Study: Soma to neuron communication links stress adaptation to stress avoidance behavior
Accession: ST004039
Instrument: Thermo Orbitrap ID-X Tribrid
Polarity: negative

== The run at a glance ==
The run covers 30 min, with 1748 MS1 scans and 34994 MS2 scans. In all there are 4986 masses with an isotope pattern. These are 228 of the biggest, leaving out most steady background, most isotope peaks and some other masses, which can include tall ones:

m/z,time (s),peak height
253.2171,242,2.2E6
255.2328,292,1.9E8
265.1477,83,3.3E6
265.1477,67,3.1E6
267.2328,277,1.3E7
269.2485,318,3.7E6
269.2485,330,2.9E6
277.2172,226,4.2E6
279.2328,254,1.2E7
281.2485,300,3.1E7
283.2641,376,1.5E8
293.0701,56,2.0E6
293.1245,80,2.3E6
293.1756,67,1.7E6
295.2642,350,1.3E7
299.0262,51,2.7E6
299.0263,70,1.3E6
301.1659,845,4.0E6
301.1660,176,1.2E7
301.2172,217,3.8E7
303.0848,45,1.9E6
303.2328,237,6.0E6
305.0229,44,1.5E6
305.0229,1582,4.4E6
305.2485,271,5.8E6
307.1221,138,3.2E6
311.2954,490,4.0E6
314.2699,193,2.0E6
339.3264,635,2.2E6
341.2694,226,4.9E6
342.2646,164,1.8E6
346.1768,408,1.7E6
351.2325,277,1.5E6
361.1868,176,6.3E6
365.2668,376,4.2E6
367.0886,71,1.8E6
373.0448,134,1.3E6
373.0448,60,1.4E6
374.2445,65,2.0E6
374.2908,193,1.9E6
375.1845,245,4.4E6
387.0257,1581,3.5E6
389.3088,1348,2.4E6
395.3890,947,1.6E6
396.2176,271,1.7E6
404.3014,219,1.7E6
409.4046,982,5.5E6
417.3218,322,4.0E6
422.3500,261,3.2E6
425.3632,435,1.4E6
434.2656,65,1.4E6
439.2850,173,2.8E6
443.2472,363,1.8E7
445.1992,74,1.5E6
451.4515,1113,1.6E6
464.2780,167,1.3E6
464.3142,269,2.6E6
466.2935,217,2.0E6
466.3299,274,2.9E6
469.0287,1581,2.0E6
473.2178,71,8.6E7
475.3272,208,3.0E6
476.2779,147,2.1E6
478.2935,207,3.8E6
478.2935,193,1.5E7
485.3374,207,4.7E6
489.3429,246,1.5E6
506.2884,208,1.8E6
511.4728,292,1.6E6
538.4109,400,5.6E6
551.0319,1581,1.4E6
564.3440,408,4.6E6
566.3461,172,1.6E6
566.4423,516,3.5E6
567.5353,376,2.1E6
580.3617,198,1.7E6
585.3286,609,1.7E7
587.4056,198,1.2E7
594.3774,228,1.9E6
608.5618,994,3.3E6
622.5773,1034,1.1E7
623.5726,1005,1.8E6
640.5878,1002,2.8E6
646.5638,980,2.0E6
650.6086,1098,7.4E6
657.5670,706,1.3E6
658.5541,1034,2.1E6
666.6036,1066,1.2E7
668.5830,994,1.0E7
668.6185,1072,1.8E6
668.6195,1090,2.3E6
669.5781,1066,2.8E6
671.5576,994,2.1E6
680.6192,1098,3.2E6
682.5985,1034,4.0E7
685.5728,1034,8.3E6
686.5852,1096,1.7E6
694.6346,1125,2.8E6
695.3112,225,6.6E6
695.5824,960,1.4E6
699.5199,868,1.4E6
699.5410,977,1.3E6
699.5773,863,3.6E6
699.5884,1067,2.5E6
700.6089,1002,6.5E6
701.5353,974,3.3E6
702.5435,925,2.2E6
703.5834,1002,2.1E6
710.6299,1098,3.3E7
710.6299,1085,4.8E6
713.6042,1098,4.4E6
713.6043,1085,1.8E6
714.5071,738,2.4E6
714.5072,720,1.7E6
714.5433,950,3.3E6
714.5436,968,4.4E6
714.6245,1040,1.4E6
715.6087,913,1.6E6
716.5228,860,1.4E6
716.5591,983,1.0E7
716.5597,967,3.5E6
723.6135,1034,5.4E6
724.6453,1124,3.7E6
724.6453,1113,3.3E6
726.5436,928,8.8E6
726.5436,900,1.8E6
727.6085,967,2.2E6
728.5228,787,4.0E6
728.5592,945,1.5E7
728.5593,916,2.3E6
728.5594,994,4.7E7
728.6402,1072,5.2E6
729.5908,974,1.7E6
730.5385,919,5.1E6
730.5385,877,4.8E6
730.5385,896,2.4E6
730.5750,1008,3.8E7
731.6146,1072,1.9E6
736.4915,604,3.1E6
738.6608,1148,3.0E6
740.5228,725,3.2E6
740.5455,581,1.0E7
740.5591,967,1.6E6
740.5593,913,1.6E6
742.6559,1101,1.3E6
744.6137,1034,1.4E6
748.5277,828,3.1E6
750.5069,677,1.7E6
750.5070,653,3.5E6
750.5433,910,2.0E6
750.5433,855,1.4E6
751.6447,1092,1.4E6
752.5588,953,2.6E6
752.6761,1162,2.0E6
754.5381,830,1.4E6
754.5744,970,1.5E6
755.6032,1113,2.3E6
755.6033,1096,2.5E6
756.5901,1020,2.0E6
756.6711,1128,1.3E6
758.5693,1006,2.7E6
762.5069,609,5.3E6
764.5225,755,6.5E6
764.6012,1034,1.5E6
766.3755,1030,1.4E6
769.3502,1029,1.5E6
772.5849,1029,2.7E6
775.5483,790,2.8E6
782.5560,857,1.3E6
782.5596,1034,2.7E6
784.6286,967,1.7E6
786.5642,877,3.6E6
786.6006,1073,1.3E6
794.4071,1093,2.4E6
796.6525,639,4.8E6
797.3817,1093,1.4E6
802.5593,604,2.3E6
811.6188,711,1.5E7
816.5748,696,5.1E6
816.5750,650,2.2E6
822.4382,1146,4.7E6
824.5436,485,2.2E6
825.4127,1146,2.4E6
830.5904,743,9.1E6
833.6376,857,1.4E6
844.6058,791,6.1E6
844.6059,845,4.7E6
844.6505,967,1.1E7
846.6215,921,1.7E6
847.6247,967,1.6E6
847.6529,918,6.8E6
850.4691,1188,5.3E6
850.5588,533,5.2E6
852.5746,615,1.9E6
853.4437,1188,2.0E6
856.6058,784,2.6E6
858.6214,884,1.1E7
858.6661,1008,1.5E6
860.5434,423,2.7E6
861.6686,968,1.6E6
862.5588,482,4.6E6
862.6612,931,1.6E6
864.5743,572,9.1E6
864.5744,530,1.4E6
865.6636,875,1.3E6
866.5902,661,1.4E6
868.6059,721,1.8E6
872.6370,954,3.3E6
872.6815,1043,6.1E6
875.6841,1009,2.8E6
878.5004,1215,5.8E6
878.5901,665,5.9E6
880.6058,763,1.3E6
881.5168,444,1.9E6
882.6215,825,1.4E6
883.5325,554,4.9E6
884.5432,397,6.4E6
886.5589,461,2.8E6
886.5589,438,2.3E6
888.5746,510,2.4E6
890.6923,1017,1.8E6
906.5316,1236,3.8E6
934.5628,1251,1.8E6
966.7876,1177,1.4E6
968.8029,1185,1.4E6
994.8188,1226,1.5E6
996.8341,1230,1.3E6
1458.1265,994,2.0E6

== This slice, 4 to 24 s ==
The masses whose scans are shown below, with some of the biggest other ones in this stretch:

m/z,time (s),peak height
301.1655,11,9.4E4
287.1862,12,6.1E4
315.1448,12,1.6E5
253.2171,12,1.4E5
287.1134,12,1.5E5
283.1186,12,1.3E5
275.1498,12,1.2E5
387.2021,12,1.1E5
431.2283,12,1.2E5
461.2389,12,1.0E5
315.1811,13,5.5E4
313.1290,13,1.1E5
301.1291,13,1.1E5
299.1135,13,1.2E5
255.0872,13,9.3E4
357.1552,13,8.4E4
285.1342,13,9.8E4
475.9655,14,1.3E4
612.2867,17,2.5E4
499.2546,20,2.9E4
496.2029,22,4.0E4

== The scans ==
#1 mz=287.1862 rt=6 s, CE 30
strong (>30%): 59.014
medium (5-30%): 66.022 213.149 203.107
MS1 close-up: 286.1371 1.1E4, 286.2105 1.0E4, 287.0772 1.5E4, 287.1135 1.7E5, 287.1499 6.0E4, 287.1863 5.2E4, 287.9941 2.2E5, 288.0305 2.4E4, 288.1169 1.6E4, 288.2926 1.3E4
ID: The ion is C15H27O5-. Estimated probability 0.99.
Peaks:
- m/z 213.149 C12H21O3-
- m/z 203.107 C13H15O2-
- m/z 59.014 C2H3O2-

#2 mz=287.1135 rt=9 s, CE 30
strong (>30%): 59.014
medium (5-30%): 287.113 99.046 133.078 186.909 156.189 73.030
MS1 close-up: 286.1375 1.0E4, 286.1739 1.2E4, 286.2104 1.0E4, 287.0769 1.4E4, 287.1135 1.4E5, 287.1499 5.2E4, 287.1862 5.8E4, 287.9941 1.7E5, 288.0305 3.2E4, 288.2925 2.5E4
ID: Ion formula probably C13H19O7-. Estimated probability 0.66.
Peaks:
- m/z 287.113 C13H19O7- precursor
- m/z 99.046 C5H7O2-
- m/z 73.030 C3H5O2-
- m/z 59.014 C2H3O2-

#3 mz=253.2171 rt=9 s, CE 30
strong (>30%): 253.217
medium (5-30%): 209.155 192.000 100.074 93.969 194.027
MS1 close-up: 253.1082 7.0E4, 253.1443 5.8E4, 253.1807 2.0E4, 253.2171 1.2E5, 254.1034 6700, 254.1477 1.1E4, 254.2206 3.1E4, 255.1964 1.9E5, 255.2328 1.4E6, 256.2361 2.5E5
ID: Likely formula C16H30O2 ([M-H]-, ion C16H29O2-). The spectrum may be mixed.

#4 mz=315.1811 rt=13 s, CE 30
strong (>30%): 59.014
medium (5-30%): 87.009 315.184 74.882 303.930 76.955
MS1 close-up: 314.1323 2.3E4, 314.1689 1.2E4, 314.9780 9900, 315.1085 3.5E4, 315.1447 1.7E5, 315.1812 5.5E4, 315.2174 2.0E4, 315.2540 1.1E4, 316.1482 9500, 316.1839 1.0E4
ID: The ion is C16H27O6-. Estimated probability 0.90.
Peaks:
- m/z 315.184 C16H27O6- precursor
- m/z 87.009 C3H3O3-
- m/z 59.014 C2H3O2-

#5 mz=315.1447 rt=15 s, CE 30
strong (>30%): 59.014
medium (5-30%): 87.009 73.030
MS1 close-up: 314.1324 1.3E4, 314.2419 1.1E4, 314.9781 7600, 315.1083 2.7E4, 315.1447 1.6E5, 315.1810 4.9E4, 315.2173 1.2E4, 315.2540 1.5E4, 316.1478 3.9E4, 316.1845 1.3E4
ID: Ion formula probably C15H23O7-. Estimated probability 0.86.
Peaks:
- m/z 87.009 C3H3O3-
- m/z 73.030 C3H5O2-
- m/z 59.014 C2H3O2-

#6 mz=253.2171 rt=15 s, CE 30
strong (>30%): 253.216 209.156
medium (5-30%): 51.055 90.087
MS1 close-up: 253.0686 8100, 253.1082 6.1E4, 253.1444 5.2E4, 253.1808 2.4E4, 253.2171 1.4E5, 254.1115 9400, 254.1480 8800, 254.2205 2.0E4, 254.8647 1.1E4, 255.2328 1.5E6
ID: The ion is C16H29O2-. The spectrum may be mixed.

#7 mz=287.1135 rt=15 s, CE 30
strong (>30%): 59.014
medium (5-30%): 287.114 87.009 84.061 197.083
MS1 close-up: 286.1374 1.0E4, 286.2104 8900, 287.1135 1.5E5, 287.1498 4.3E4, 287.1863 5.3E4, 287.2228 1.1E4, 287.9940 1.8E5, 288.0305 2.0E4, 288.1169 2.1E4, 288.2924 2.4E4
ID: The ion is C13H19O7-. Estimated probability 0.94.
Peaks:
- m/z 287.114 C13H19O7- precursor
- m/z 87.009 C3H3O3-
- m/z 59.014 C2H3O2-

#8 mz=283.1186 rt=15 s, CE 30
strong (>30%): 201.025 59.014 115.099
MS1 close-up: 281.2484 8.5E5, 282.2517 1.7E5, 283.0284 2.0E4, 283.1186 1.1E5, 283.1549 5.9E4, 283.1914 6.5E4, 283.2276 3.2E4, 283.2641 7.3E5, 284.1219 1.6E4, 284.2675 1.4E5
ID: The ion is C14H19O6-. A better scan would help confirm this. The spectrum may be mixed.

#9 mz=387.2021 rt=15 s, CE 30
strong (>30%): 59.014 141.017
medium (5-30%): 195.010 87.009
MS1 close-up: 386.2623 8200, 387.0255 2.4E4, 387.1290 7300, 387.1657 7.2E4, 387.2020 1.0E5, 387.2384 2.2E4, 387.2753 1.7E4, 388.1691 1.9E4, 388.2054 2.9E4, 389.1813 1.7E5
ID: Ion formula probably C19H31O8-. Estimated probability 0.73. The spectrum may be mixed.
Peaks:
- m/z 87.009 C3H3O3-
- m/z 59.014 C2H3O2-

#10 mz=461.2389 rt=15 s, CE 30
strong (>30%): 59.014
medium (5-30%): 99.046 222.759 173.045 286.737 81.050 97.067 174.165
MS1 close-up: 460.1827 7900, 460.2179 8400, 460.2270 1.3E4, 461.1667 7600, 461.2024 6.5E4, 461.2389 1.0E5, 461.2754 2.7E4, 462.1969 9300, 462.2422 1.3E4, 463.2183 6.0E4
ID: The ion is C22H37O10-. Estimated probability 0.96.
Peaks:
- m/z 173.045 C7H9O5-
- m/z 99.046 C5H7O2-
- m/z 97.067 C6H9O-
- m/z 59.014 C2H3O2-

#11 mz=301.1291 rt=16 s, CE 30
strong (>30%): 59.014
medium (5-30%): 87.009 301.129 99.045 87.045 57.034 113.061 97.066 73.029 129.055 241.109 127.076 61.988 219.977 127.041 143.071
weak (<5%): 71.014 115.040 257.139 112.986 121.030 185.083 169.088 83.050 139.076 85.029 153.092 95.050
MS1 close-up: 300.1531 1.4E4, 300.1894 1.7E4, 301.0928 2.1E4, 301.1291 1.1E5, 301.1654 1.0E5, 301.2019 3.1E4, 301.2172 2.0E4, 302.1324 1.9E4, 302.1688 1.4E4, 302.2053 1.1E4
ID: The ion is C14H21O7-. Estimated probability 1.00.
Peaks:
- m/z 301.129 C14H21O7- precursor
- m/z 257.139 C13H21O5-
- m/z 241.109 C12H17O5-
- m/z 143.071 C7H11O3-
- m/z 129.055 C6H9O3-
- m/z 127.076 C7H11O2-
- m/z 127.041 C6H7O3-
- m/z 115.040 C5H7O3-
- m/z 113.061 C6H9O2-
- m/z 99.045 C5H7O2-
- m/z 97.066 C6H9O-
- m/z 87.045 C4H7O2-
- m/z 87.009 C3H3O3-
- m/z 73.029 C3H5O2-
- m/z 71.014 C3H3O2-
- m/z 59.014 C2H3O2-
- m/z 57.034 C3H5O-

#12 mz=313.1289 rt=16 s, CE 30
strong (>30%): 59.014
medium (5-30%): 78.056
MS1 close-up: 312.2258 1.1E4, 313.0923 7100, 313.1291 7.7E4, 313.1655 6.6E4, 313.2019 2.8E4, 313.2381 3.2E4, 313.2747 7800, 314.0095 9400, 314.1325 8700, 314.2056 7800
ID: Ion formula probably C15H21O7-. A better scan would help confirm this. Estimated probability 0.88. The spectrum may be mixed.
Peaks:
- m/z 59.014 C2H3O2-

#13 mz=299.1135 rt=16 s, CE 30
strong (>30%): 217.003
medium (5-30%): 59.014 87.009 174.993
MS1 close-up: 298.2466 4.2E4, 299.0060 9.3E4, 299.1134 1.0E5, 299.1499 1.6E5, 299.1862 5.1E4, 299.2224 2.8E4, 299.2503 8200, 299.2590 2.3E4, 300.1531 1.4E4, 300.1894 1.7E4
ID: Ion formula probably C14H19O7-. This ion alone may not settle the call. Some main peaks are unassigned, so the spectrum may be mixed. The spectrum may be mixed.

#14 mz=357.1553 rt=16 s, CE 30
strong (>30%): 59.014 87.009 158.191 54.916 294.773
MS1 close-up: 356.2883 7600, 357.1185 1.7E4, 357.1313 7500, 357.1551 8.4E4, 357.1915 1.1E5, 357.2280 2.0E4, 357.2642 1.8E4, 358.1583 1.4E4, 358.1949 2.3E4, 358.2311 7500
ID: Ion formula probably C17H25O8-. Estimated probability 0.73. The spectrum may be mixed.
Peaks:
- m/z 87.009 C3H3O3-
- m/z 59.014 C2H3O2-

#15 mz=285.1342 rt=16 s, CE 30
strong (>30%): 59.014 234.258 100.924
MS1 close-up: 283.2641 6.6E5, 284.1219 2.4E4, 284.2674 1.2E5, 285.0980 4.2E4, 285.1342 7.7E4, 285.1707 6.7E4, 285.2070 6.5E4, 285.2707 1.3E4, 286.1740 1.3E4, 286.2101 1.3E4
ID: The ion is C14H21O6-. A better scan would help confirm this. The spectrum may be mixed.

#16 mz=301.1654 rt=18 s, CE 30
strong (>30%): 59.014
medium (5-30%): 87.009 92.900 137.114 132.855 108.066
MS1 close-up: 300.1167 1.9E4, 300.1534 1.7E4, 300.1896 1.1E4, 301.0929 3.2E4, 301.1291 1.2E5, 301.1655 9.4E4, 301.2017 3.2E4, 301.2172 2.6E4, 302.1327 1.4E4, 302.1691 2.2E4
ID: The ion is C15H25O6-. Estimated probability 0.93.
Peaks:
- m/z 87.009 C3H3O3-
- m/z 59.014 C2H3O2-

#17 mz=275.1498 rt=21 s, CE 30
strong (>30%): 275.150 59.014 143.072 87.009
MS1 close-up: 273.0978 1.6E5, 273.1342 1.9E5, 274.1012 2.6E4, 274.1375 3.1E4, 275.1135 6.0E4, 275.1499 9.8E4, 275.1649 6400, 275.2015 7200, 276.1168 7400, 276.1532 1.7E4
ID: The ion is C13H23O6-. Estimated probability 0.99.
Peaks:
- m/z 275.150 C13H23O6- precursor
- m/z 143.072 C7H11O3-
- m/z 87.009 C3H3O3-
- m/z 59.014 C2H3O2-

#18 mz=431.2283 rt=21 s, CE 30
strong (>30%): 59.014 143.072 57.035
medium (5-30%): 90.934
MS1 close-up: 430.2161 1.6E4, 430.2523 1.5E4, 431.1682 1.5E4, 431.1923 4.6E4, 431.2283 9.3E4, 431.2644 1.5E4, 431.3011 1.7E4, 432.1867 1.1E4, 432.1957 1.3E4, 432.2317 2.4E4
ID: The ion is C21H35O9-. Estimated probability 0.92.
Peaks:
- m/z 143.072 C7H11O3-
- m/z 59.014 C2H3O2-
- m/z 57.035 C3H5O-

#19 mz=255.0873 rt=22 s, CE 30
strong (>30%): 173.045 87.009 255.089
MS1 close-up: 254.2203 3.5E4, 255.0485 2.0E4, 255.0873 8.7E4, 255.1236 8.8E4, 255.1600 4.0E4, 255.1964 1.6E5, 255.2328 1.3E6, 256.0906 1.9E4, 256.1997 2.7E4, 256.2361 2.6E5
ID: The ion is C12H15O6-. Estimated probability 0.97.
Peaks:
- m/z 255.089 C12H15O6- precursor
- m/z 173.045 C7H9O5-
- m/z 87.009 C3H3O3-

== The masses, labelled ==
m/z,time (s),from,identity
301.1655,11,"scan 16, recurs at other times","C15H25O6- (perhaps background, or a peak's tail)"
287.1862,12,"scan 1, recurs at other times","C15H27O5- (perhaps background, or a peak's tail)"
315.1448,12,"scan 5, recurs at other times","tentatively C15H23O7- (perhaps background, or a peak's tail)"
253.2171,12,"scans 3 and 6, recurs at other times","probably C16H30O2 [M-H]- (the spectrum may be mixed) (perhaps background, or a peak's tail)"
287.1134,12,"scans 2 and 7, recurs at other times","tentatively C13H19O7- (perhaps background, or a peak's tail)"
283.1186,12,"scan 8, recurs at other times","probably C14H19O6- (the spectrum may be mixed) (perhaps background, or a peak's tail)"
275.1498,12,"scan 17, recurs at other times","C13H23O6- (perhaps background, or a peak's tail)"
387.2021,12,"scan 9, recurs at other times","tentatively C19H31O8- (the spectrum may be mixed) (perhaps background, or a peak's tail)"
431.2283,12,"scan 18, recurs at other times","C21H35O9- (perhaps background, or a peak's tail)"
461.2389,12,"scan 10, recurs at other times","C22H37O10- (perhaps background, or a peak's tail)"
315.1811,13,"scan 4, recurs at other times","C16H27O6- (perhaps background, or a peak's tail)"
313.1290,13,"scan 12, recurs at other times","tentatively C15H21O7- (the spectrum may be mixed) (perhaps background, or a peak's tail)"
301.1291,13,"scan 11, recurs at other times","C14H21O7- (perhaps background, or a peak's tail)"
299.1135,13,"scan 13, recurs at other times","tentatively C14H19O7- (the spectrum may be mixed) (perhaps background, or a peak's tail)"
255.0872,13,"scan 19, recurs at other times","C12H15O6- (perhaps background, or a peak's tail)"
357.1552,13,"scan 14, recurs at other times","tentatively C17H25O8- (the spectrum may be mixed) (perhaps background, or a peak's tail)"
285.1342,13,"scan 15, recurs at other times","probably C14H21O6- (the spectrum may be mixed) (perhaps background, or a peak's tail)"
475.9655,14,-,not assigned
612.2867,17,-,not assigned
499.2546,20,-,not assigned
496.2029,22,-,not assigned